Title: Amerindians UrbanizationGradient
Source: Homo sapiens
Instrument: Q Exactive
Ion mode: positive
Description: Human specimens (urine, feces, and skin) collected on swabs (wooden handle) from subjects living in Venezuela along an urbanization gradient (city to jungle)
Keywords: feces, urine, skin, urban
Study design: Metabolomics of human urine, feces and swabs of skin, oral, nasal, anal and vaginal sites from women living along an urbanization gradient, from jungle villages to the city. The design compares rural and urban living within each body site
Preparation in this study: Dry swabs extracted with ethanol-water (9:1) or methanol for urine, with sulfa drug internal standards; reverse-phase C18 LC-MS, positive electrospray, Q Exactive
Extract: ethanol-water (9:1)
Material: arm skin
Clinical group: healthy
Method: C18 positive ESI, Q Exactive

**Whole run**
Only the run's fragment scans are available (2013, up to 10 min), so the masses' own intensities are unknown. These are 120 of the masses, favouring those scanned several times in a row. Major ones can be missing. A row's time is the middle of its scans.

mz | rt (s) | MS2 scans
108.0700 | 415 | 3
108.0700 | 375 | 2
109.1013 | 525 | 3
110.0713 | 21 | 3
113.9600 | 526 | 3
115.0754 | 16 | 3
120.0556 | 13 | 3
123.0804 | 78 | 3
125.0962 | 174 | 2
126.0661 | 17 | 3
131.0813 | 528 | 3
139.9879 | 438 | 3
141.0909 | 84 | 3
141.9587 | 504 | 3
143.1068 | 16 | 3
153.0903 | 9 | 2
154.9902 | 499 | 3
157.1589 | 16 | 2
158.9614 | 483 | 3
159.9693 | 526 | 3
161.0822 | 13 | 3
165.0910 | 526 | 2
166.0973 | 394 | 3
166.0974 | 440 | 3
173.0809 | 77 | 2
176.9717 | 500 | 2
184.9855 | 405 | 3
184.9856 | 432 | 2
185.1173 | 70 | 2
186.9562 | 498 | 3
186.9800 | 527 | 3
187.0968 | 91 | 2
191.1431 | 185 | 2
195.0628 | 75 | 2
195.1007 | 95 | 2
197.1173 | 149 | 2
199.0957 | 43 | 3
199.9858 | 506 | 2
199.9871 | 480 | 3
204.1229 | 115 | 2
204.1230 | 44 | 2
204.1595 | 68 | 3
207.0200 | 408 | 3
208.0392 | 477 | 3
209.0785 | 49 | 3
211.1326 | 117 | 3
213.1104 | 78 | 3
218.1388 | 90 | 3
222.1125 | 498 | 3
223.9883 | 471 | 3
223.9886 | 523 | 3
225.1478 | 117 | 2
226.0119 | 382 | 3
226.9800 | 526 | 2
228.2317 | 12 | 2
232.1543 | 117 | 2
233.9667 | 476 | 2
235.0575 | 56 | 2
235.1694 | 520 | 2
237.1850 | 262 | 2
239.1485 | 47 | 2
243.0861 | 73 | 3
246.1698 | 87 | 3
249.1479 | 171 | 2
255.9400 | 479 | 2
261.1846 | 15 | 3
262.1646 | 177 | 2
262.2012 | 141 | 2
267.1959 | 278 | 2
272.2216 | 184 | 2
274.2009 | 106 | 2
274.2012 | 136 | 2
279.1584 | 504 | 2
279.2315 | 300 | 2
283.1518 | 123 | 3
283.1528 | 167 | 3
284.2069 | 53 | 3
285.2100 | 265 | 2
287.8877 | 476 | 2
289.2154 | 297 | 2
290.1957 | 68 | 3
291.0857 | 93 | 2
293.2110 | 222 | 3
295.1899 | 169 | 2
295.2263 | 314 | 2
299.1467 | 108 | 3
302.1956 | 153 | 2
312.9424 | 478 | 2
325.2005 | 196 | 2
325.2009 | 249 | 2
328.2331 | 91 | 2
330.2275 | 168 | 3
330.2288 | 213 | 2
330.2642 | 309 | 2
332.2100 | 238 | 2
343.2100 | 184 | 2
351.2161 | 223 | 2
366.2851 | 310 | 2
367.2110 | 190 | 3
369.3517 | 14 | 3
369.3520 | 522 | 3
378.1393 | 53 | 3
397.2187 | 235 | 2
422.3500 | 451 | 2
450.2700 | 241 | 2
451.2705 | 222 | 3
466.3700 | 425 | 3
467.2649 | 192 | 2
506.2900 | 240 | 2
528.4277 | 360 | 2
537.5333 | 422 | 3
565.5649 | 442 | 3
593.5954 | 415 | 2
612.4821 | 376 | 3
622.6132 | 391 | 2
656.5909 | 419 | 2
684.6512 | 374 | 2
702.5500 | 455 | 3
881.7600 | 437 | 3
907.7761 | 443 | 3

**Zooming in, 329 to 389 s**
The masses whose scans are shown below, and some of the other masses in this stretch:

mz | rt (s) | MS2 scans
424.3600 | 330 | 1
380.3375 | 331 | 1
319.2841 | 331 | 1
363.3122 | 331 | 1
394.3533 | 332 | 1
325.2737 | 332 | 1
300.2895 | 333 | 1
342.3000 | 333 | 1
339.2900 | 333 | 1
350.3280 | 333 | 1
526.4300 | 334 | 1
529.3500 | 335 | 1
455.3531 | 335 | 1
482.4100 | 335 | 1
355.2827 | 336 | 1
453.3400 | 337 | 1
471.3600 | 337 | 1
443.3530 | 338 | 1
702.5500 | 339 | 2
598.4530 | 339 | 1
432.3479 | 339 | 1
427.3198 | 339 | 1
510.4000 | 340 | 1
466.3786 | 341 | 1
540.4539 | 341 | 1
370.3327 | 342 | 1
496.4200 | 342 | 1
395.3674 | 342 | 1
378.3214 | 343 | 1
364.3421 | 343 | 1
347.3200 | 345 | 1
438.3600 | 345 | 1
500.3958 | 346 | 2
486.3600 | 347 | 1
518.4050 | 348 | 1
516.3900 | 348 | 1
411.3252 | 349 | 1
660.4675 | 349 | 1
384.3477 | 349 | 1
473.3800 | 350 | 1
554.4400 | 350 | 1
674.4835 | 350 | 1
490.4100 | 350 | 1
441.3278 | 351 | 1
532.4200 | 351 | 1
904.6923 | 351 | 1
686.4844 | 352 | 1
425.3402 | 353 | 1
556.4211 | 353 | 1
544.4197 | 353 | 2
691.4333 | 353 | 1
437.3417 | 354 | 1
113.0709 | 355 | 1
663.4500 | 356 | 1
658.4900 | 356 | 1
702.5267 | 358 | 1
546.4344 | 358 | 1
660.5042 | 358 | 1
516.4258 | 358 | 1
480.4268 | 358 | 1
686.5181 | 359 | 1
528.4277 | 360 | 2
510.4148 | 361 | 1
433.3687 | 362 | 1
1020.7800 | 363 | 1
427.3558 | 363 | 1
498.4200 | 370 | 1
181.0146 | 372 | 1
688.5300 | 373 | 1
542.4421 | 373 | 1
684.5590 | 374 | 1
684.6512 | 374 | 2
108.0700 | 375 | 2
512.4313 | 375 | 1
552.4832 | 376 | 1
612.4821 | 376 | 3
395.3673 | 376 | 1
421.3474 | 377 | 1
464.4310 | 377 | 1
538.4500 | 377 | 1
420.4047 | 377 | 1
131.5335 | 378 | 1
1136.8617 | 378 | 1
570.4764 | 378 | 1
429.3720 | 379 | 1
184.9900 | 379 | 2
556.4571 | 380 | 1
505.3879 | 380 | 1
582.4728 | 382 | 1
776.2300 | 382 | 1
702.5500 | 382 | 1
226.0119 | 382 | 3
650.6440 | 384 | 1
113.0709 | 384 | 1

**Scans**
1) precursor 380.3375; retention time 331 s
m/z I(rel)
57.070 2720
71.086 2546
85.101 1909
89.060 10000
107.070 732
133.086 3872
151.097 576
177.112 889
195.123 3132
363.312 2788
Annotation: Likely 3,6,9,12-Tetraoxatetracosan-1-ol, CCCCCCCCCCCCOCCOCCOCCOCCO or a close isomer (C20H42O5, [M+NH4]+). Estimated probability 0.78. Class: Organooxygen compounds.
Assigned peaks: 363.312 = C20H43O5+ | 195.123 = C8H19O5+ | 151.097 = C6H15O4+ | 107.070 = C4H11O3+ | 85.101 = C6H13+ | 71.086 = C5H11+ | 57.070 = C4H9+

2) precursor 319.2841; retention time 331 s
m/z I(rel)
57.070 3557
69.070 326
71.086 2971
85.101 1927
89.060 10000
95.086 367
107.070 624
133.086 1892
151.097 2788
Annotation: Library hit: Triethylene Glycol Monododecyl Ether; C18H38O4; [M+H]+; CCCCCCCCCCCCOCCOCCOCCO. Chain, branch and double-bond positions are not determined.
Assigned peaks: 151.097 = C6H15O4+ | 107.070 = C4H11O3+ | 85.101 = C6H13+ | 71.086 = C5H11+ | 57.070 = C4H9+

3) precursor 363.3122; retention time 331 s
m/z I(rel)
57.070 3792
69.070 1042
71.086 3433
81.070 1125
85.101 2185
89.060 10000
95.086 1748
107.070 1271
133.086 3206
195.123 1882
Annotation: Elutes with scan 1, and together they fit one molecule, C20H42O5, as [M+NH4]+ there and [M+H]+ here. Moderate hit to 3,6,9,12-Tetraoxatetracosan-1-ol, C(O)COCCOCCOCCOCCCCCCCCCCCC; C20H42O5 as [M+H]+. The formula is firmer than the structure. Branching and double-bond position are not determined by this spectrum.
Assigned peaks: 195.123 = C8H19O5+ | 107.070 = C4H11O3+ | 85.101 = C6H13+ | 71.086 = C5H11+ | 69.070 = C5H9+ | 57.070 = C4H9+

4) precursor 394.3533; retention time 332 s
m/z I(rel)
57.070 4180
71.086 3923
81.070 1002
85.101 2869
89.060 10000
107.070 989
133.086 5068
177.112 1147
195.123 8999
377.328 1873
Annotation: Likely formula C21H44O5 ([M+NH4]+, ion C21H48NO5+). Estimated probability 0.97. Class: Organooxygen compounds.
Assigned peaks: 377.328 = C21H45O5+ | 195.123 = C8H19O5+ | 107.070 = C4H11O3+ | 85.101 = C6H13+ | 81.070 = C6H9+ | 71.086 = C5H11+ | 57.070 = C4H9+

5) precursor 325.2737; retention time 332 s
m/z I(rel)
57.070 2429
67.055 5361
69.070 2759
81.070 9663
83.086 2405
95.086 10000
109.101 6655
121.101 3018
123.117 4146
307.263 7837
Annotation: Level 3: related to the [M+H-H2O]+ ion of 8-hydroxy-8-(3-octyloxiran-2-yl)octanoic acid, CCCCCCCCC1OC1C(O)CCCCCCC(=O)O, with +C2H4 (+28.0313 Da). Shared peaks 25, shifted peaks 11. Ion formula C20H37O3+. Most simply C2H4 more (chain two carbons longer, or two methyls), position undetermined. The formula is firmer than the structure.
Assigned peaks: 307.263 = C20H35O2+ | 123.117 = C9H15+ | 109.101 = C8H13+ | 95.086 = C7H11+ | 83.086 = C6H11+ | 81.070 = C6H9+ | 69.070 = C5H9+ | 67.055 = C5H7+ | 57.070 = C4H9+

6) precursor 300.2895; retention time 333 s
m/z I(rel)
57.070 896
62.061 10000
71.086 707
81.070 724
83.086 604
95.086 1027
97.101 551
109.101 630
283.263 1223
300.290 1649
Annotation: C18H37NO2, seen as [M+H]+. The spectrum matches Palmitoylethanolamide, C(CCCCCC)CCCCCCCCC(=O)NCCO (MSI level 2). Shorthand NAE 16:0. Chain, branch and double-bond positions are not determined. (Organic acids and derivatives / Carboximidic acids and derivatives).
Assigned peaks: 300.290 = precursor | 283.263 = C18H35O2+ | 109.101 = C8H13+ | 97.101 = C7H13+ | 95.086 = C7H11+ | 83.086 = C6H11+ | 81.070 = C6H9+ | 71.086 = C5H11+ | 62.061 = C2H8NO+ | 57.070 = C4H9+

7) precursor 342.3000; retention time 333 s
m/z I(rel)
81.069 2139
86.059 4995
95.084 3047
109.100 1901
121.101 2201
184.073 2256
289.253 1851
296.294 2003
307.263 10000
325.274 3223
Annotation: Composition C20H40NO3+; not identified further. Estimated probability 1.00.
Assigned peaks: 325.274 = C20H37O3+ | 307.263 = C20H35O2+ | 296.294 = C19H38NO+ | 289.253 = C20H33O+

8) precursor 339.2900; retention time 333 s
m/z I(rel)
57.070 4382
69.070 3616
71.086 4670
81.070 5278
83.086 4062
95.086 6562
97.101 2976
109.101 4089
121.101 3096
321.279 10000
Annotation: Composition C21H39O3+; not identified further. Estimated probability 1.00. Class: Fatty Acyls. May be an in-source fragment.
Assigned peaks: 321.279 = C21H37O2+ | 109.101 = C8H13+ | 97.101 = C7H13+ | 95.086 = C7H11+ | 83.086 = C6H11+ | 81.070 = C6H9+ | 71.086 = C5H11+ | 69.070 = C5H9+ | 57.070 = C4H9+

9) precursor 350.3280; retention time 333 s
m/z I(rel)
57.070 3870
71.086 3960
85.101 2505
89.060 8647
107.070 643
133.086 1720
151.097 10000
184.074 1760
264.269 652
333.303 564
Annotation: Tentatively 2-[2-(2-tridecoxyethoxy)ethoxy]ethanol, CCCCCCCCCCCCCOCCOCCOCCO or a related isomer (C19H40O4, [M+NH4]+). Estimated probability 0.57. Class: Organooxygen compounds.
Assigned peaks: 264.269 = C18H34N+ | 151.097 = C6H15O4+ | 107.070 = C4H11O3+ | 85.101 = C6H13+ | 71.086 = C5H11+ | 57.070 = C4H9+

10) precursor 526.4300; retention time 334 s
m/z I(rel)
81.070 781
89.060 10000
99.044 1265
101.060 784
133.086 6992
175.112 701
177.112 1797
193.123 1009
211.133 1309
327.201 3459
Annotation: Likely formula C27H56O8 ([M+NH4]+, ion C27H60NO8+). Estimated probability 0.93. Class: Organooxygen compounds.
Structure candidates for C27H56O8 [M+NH4]+, most likely first: CCCCCCCCCCCCCOCCOCCOCCOCCOCCOCCOCCO, p=0.19 | CCCCCCCCCCCC(C)OCCOCCOCCOCCOCCOCCOCCO (in silico), p=0.10 | other, p=0.71
Assigned peaks: 327.201 = C14H31O8+ | 211.133 = C12H19O3+ | 193.123 = C12H17O2+ | 175.112 = C12H15O+ | 101.060 = C5H9O2+ | 99.044 = C5H7O2+ | 81.070 = C6H9+

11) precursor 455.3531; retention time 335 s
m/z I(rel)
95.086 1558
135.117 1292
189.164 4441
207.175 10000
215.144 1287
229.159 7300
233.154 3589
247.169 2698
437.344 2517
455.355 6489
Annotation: Composition C30H47O3+; not identified further. Estimated probability 1.00. Class: Prenol lipids.
Assigned peaks: 455.355 = precursor | 247.169 = C16H23O2+ | 233.154 = C15H21O2+ | 229.159 = C16H21O+ | 215.144 = C15H19O+ | 207.175 = C14H23O+ | 189.164 = C14H21+ | 135.117 = C10H15+ | 95.086 = C7H11+

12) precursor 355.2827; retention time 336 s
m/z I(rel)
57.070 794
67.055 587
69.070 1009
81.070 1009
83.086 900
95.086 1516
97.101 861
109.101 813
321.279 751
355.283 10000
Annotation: Comes out with scan 9, and together they fit one molecule, C19H40O4, as [M+NH4]+ there and [M+Na]+ here. Going by this scan only: Likely formula C21H38O4 ([M+H]+, ion C21H39O4+). Estimated probability 0.92. Class: Fatty Acyls.
Assigned peaks: 355.283 = precursor | 109.101 = C8H13+ | 97.101 = C7H13+ | 95.086 = C7H11+ | 83.086 = C6H11+ | 81.070 = C6H9+ | 69.070 = C5H9+ | 67.055 = C5H7+ | 57.070 = C4H9+

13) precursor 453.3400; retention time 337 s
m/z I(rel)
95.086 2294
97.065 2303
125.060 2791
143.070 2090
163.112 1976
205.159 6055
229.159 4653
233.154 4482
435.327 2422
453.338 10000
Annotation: Composition C30H45O3+; not identified further. Estimated probability 0.92.
Assigned peaks: 453.338 = precursor | 435.327 = C30H43O2+ | 233.154 = C15H21O2+ | 229.159 = C16H21O+ | 205.159 = C14H21O+ | 163.112 = C11H15O+ | 143.070 = C7H11O3+ | 125.060 = C7H9O2+ | 97.065 = C6H9O+ | 95.086 = C7H11+

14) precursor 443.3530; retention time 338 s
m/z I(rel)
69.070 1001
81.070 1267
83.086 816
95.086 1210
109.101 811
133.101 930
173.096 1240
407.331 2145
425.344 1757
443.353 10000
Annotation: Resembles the [M+H-H2O]+ spectrum of cholestan-6-oxo-3,5-diol (LMST01010126) (CC(C)CCCC(C)C1CCC2C3CC(=O)C4(O)CC(O)CCC4(C)C3CCC12C, m/z 401.3414); the precursor differs by +C2H2O. (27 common, 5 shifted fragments) Ion formula C29H47O3+. The scaffold is a hypothesis.
Assigned peaks: 443.353 = precursor | 425.344 = C29H45O2+ | 407.331 = C29H43O+ | 173.096 = C12H13O+ | 109.101 = C8H13+ | 95.086 = C7H11+ | 83.086 = C6H11+ | 81.070 = C6H9+ | 69.070 = C5H9+

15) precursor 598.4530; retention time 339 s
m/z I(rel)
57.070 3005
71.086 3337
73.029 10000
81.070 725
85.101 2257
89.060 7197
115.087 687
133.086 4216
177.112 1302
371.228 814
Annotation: Likely formula C30H60O10 ([M+NH4]+, ion C30H64NO10+). Estimated probability 0.97. Class: Carboxylic acids and derivatives.
Structure candidates for C30H60O10 [M+NH4]+, most likely first: CCCCCCCCCCCCCOCCOCCOCCOCCOCCOCCOCCOCCOC=O (in silico), p=0.18 | CCCCCCCCCCCCCOCCOCCOCCOCCOCCOCCOCCOCCC(=O)O, p=0.04 | other, p=0.78
Assigned peaks: 371.228 = C16H35O9+ | 177.112 = C8H17O4+ | 89.060 = C4H9O2+ | 85.101 = C6H13+ | 81.070 = C6H9+ | 73.029 = C3H5O2+ | 71.086 = C5H11+ | 57.070 = C4H9+

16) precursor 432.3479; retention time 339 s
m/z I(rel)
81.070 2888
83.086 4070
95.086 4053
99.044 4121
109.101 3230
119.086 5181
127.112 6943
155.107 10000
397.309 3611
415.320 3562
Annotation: Ion formula probably C27H46NO3+. This ion alone may not settle the call. Estimated probability 0.74.
Assigned peaks: 415.320 = C27H43O3+ | 397.309 = C27H41O2+ | 155.107 = C9H15O2+ | 127.112 = C8H15O+ | 119.086 = C9H11+ | 109.101 = C8H13+ | 99.044 = C5H7O2+ | 95.086 = C7H11+ | 83.086 = C6H11+ | 81.070 = C6H9+

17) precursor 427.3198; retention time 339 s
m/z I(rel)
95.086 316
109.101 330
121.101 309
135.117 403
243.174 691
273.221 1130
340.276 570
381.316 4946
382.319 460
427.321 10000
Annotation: Composition C28H43O3+; not identified further. Estimated probability 0.99.
Assigned peaks: 427.321 = precursor | 381.316 = C27H41O+ | 340.276 = C24H36O+• | 273.221 = C19H29O+ | 243.174 = C17H23O+ | 135.117 = C10H15+ | 109.101 = C8H13+ | 95.086 = C7H11+

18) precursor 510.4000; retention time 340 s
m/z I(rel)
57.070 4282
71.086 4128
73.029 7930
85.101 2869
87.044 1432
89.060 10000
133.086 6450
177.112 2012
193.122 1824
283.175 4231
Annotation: Likely formula C26H52O8 ([M+NH4]+, ion C26H56NO8+). Estimated probability 0.90.
Structure candidates for C26H52O8 [M+NH4]+, most likely first: CCCCCCCCCCCCCC(=O)OCCOCCOCCOCCOCCOCCO, p=0.35 | CCCCCCCCCCCCCOCCOCCOCCOCCOCCOCCC(=O)O, p=0.06 | other, p=0.59
Assigned peaks: 283.175 = C12H27O7+ | 193.122 = C12H17O2+ | 177.112 = C8H17O4+ | 89.060 = C4H9O2+ | 87.044 = C4H7O2+ | 85.101 = C6H13+ | 73.029 = C3H5O2+ | 71.086 = C5H11+ | 57.070 = C4H9+

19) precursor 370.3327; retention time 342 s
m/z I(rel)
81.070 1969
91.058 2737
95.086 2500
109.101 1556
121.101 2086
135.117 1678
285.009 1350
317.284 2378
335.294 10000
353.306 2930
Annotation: Likely formula C22H40O3 ([M+NH4]+, ion C22H44NO3+). Estimated probability 0.98.
Assigned peaks: 353.306 = C22H41O3+ | 335.294 = C22H39O2+ | 317.284 = C22H37O+ | 135.117 = C10H15+ | 109.101 = C8H13+ | 95.086 = C7H11+ | 81.070 = C6H9+

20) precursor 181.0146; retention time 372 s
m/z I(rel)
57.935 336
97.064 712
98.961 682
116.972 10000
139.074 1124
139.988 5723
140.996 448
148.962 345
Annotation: Reads as inorganic or metal-containing ion. Estimated probability 0.80.

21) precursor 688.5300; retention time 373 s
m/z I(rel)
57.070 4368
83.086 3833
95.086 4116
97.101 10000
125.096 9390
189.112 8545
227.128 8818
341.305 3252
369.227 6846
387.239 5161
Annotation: Ion formula probably C38H75NO7P+. Estimated probability 0.90. Class: Glycerophospholipids. This scan alone may not settle the call.
Assigned peaks: 341.305 = C21H41O3+ | 227.128 = C12H19O4+ | 189.112 = C9H17O4+ | 97.101 = C7H13+ | 95.086 = C7H11+ | 83.086 = C6H11+ | 57.070 = C4H9+

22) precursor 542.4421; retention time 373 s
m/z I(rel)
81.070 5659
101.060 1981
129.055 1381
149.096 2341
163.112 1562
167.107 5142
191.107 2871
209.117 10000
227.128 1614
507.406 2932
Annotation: Likely formula C31H56O6 ([M+NH4]+, ion C31H60NO6+). This scan alone may not settle the call. Estimated probability 0.76.
Assigned peaks: 507.406 = C31H55O5+ | 227.128 = C12H19O4+ | 209.117 = C12H17O3+ | 191.107 = C12H15O2+ | 167.107 = C10H15O2+ | 163.112 = C11H15O+ | 149.096 = C10H13O+ | 129.055 = C6H9O3+ | 101.060 = C5H9O2+ | 81.070 = C6H9+

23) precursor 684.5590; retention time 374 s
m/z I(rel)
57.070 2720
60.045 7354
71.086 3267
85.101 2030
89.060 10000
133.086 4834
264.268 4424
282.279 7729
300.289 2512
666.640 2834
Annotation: Composition C36H78NO10+; not identified further. Estimated probability 0.95. Class: Organooxygen compounds. This scan alone may not settle the call.
Assigned peaks: 300.289 = C18H38NO2+ | 282.279 = C18H36NO+ | 264.268 = C18H34N+ | 85.101 = C6H13+ | 71.086 = C5H11+ | 57.070 = C4H9+

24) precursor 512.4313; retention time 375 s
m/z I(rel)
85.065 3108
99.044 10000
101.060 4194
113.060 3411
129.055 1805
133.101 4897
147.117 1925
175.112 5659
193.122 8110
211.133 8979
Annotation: Likely formula C30H54O5 ([M+NH4]+, ion C30H58NO5+). Estimated probability 0.78.
Assigned peaks: 211.133 = C12H19O3+ | 193.122 = C12H17O2+ | 175.112 = C12H15O+ | 147.117 = C11H15+ | 129.055 = C6H9O3+ | 113.060 = C6H9O2+ | 101.060 = C5H9O2+ | 99.044 = C5H7O2+ | 85.065 = C5H9O+

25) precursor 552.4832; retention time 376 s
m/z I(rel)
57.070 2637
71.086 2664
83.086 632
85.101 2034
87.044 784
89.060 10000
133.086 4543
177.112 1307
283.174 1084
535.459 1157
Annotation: Tentatively CCCCCCCCCCCCCCCCCCOCCOCCOCCOCCOCCOCCO or a related isomer (C30H62O7, [M+NH4]+). Estimated probability 0.66. Class: Organooxygen compounds.
Assigned peaks: 535.459 = C30H63O7+ | 283.174 = C12H27O7+ | 87.044 = C4H7O2+ | 85.101 = C6H13+ | 83.086 = C6H11+ | 71.086 = C5H11+ | 57.070 = C4H9+

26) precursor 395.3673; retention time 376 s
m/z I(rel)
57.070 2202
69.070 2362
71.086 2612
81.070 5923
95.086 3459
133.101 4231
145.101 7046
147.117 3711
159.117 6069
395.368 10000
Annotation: Likely formula C29H50O2 ([M+H-2H2O]+, ion C29H47+). Estimated probability 0.86. Class: Steroids and steroid derivatives.
Assigned peaks: 395.368 = precursor | 159.117 = C12H15+ | 147.117 = C11H15+ | 145.101 = C11H13+ | 95.086 = C7H11+ | 81.070 = C6H9+ | 71.086 = C5H11+ | 69.070 = C5H9+ | 57.070 = C4H9+

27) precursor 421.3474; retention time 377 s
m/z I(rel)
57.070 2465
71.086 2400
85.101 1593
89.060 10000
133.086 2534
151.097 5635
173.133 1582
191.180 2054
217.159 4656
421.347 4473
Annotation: Composition C30H45O+; not identified further. This scan alone may not settle the call.

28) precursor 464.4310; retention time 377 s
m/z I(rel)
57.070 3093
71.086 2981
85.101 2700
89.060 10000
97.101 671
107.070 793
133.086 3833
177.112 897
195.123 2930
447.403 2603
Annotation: Tentatively 2-[2-[2-(2-octadecoxyethoxy)ethoxy]ethoxy]ethanol, CCCCCCCCCCCCCCCCCCOCCOCCOCCOCCO or a related isomer (C26H54O5, [M+NH4]+). Estimated probability 0.52. Class: Organooxygen compounds.
Structure candidates for C26H54O5 [M+NH4]+, most likely first: 2-[2-[2-(2-octadecoxyethoxy)ethoxy]ethoxy]ethanol, CCCCCCCCCCCCCCCCCCOCCOCCOCCOCCO, p=0.42 | other, p=0.58
Assigned peaks: 447.403 = C26H55O5+ | 195.123 = C8H19O5+ | 107.070 = C4H11O3+ | 97.101 = C7H13+ | 85.101 = C6H13+ | 71.086 = C5H11+ | 57.070 = C4H9+

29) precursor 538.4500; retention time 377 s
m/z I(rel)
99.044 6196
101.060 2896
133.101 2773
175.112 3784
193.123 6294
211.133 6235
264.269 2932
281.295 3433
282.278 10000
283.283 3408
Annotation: Ion formula probably C32H60NO5+. This scan alone may not settle the call. Estimated probability 0.76.
Assigned peaks: 282.278 = C18H36NO+ | 264.269 = C18H34N+ | 211.133 = C12H19O3+ | 193.123 = C12H17O2+ | 175.112 = C12H15O+ | 101.060 = C5H9O2+ | 99.044 = C5H7O2+

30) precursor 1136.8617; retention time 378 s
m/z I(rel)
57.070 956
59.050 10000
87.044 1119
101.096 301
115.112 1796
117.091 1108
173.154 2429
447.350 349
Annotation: Small ions: 87.044 C4H7O2+, 59.050 C3H7O+, 57.070 C4H9+.

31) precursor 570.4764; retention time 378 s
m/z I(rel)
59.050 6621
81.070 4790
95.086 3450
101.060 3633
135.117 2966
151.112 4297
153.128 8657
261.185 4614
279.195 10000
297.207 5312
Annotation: Ion formula probably C33H64NO6+. Estimated probability 0.69.
Assigned peaks: 297.207 = C17H29O4+ | 279.195 = C17H27O3+ | 261.185 = C17H25O2+ | 153.128 = C10H17O+ | 151.112 = C10H15O+ | 135.117 = C10H15+ | 101.060 = C5H9O2+ | 95.086 = C7H11+ | 81.070 = C6H9+ | 59.050 = C3H7O+

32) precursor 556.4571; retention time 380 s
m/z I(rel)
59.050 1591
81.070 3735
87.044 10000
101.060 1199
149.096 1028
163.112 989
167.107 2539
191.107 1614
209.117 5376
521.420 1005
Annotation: Likely formula C32H58O6 ([M+NH4]+, ion C32H62NO6+). Estimated probability 0.85.
Assigned peaks: 521.420 = C32H57O5+ | 209.117 = C12H17O3+ | 191.107 = C12H15O2+ | 167.107 = C10H15O2+ | 163.112 = C11H15O+ | 149.096 = C10H13O+ | 101.060 = C5H9O2+ | 87.044 = C4H7O2+ | 81.070 = C6H9+ | 59.050 = C3H7O+

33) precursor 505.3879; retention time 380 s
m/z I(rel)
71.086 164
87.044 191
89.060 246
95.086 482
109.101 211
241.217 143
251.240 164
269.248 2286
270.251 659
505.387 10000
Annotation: Candidate ion formulas, none certain: C31H53O5+, score 0.62. If right, neutral C31H52O5, [M+H]+. Under C31H53O5+: fragment formulas: 269.248 C17H33O2+, 241.217 C15H29O2+, 109.101 C8H13+, 95.086 C7H11+, 87.044 C4H7O2+, 71.086 C5H11+.

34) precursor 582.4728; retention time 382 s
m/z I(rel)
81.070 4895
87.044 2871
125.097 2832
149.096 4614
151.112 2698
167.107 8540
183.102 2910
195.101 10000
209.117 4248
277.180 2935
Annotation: Ion formula probably C34H64NO6+. This ion alone may not settle the call. Estimated probability 0.62.
Assigned peaks: 277.180 = C17H25O3+ | 209.117 = C12H17O3+ | 195.101 = C11H15O3+ | 183.102 = C10H15O3+ | 167.107 = C10H15O2+ | 151.112 = C10H15O+ | 149.096 = C10H13O+ | 87.044 = C4H7O2+ | 81.070 = C6H9+

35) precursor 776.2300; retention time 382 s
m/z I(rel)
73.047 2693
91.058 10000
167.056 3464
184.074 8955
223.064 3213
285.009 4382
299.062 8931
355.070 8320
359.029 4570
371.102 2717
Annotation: Reads as siloxane background ion. Estimated probability 0.95.

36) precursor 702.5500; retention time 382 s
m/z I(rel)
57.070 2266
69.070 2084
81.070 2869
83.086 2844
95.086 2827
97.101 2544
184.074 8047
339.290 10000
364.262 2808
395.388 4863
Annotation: Small ions: 97.101 C7H13+, 95.086 C7H11+, 83.086 C6H11+, 81.070 C6H9+, 69.070 C5H9+, 57.070 C4H9+.

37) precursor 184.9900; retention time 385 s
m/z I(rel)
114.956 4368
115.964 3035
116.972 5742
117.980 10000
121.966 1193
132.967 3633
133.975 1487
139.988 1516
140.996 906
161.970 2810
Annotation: Reads as inorganic or metal-containing ion. Estimated probability 0.80.

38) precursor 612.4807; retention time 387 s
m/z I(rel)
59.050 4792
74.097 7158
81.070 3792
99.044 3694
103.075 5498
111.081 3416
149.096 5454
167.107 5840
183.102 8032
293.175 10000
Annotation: Ion formula probably C35H66NO7+. Estimated probability 0.59.
Assigned peaks: 293.175 = C17H25O4+ | 183.102 = C10H15O3+ | 167.107 = C10H15O2+ | 149.096 = C10H13O+ | 111.081 = C7H11O+ | 103.075 = C5H11O2+ | 99.044 = C5H7O2+ | 81.070 = C6H9+ | 59.050 = C3H7O+

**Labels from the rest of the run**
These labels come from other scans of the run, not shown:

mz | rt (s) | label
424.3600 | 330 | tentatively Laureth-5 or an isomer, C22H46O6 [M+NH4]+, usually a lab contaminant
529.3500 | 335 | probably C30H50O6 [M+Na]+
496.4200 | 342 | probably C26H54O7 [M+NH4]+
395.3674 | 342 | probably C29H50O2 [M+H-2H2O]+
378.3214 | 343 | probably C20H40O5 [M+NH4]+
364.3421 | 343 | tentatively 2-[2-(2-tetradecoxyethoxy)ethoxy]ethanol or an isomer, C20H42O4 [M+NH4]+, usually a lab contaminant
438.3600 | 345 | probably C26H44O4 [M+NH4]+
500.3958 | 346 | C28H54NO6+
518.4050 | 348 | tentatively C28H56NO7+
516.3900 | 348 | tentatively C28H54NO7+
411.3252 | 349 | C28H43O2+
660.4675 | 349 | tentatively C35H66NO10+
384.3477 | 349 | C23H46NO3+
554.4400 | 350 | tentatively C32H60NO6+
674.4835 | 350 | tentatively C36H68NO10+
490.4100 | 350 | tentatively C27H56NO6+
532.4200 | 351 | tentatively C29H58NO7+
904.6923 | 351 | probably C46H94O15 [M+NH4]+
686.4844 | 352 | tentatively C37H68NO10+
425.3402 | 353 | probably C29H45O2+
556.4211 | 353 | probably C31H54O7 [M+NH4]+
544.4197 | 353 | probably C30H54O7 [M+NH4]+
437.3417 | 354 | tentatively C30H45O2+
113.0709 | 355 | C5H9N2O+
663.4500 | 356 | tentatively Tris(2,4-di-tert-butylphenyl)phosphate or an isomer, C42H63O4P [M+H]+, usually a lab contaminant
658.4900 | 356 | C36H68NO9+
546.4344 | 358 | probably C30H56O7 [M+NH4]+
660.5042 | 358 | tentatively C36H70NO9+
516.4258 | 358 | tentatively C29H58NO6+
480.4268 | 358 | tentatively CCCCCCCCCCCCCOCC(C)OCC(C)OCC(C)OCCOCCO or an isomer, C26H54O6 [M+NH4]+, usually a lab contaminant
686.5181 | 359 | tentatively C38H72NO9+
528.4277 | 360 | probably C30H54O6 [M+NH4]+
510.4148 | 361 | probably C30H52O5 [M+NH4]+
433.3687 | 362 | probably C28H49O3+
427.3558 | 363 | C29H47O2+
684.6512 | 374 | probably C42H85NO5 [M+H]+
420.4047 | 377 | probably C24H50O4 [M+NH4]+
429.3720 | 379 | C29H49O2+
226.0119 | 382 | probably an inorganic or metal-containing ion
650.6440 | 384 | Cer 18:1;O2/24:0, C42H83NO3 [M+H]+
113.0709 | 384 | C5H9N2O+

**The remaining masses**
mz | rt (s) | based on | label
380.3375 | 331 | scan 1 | likely 3,6,9,12-Tetraoxatetracosan-1-ol or an isomer, C20H42O5 [M+NH4]+, usually a lab contaminant
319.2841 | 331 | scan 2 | putatively Triethylene Glycol Monododecyl Ether or an isomer, C18H38O4 [M+H]+, usually a lab contaminant
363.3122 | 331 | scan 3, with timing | probably [M+H]+ of the molecule that gives 380.3375 (likely 3,6,9,12-Tetraoxatetracosan-1-ol or an isomer), usually a lab contaminant
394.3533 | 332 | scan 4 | probably C21H44O5 [M+NH4]+
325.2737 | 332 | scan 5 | C20H37O3+
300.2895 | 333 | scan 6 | putatively Palmitoylethanolamide or an isomer, C18H37NO2 [M+H]+
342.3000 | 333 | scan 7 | C20H40NO3+
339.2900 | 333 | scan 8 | C21H39O3+
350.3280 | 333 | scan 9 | tentatively 2-[2-(2-tridecoxyethoxy)ethoxy]ethanol or an isomer, C19H40O4 [M+NH4]+, usually a lab contaminant
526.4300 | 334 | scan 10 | probably C27H56O8 [M+NH4]+
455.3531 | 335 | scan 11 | C30H47O3+
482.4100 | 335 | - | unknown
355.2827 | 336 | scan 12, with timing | probably C21H38O4 [M+H]+, though it may just be [M+Na]+ of the molecule that gives 350.3280 (tentatively 2-[2-(2-tridecoxyethoxy)ethoxy]ethanol or an isomer), usually a lab contaminant
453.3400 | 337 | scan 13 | C30H45O3+
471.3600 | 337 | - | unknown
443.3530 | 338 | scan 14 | C29H47O3+
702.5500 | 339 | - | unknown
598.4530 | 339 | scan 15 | probably C30H60O10 [M+NH4]+
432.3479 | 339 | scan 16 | tentatively C27H46NO3+
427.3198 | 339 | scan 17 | C28H43O3+
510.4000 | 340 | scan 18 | probably C26H52O8 [M+NH4]+
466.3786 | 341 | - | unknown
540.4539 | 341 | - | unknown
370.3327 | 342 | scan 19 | probably C22H40O3 [M+NH4]+
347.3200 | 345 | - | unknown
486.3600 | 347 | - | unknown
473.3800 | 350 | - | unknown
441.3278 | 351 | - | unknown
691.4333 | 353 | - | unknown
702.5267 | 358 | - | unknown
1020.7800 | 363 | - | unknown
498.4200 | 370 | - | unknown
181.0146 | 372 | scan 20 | probably an inorganic or metal-containing ion
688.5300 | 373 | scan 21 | tentatively C38H75NO7P+
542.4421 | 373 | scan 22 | probably C31H56O6 [M+NH4]+
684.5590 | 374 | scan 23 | probably C36H78NO10+
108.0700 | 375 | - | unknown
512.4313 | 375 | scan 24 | probably C30H54O5 [M+NH4]+
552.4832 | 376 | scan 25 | tentatively CCCCCCCCCCCCCCCCCCOCCOCCOCCOCCOCCOCCO or an isomer, C30H62O7 [M+NH4]+, usually a lab contaminant
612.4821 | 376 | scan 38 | tentatively C35H66NO7+
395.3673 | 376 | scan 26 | probably C29H50O2 [M+H-2H2O]+
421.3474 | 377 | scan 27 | probably C30H45O+
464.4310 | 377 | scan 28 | tentatively 2-[2-[2-(2-octadecoxyethoxy)ethoxy]ethoxy]ethanol or an isomer, C26H54O5 [M+NH4]+, usually a lab contaminant
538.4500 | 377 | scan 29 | tentatively C32H60NO5+
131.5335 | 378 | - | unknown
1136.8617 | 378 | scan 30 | unknown
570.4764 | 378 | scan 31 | tentatively C33H64NO6+
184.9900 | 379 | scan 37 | probably an inorganic or metal-containing ion
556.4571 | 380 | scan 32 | probably C32H58O6 [M+NH4]+
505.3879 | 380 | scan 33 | unknown
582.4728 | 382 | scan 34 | tentatively C34H64NO6+
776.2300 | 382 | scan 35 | probably a siloxane background ion
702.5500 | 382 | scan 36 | unknown

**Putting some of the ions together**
- At 331 s, 2 masses probably come from one molecule, likely 3,6,9,12-Tetraoxatetracosan-1-ol or an isomer (C20H42O5), usually a lab contaminant: 380.3375 [M+NH4]+ and 363.3122 [M+H]+.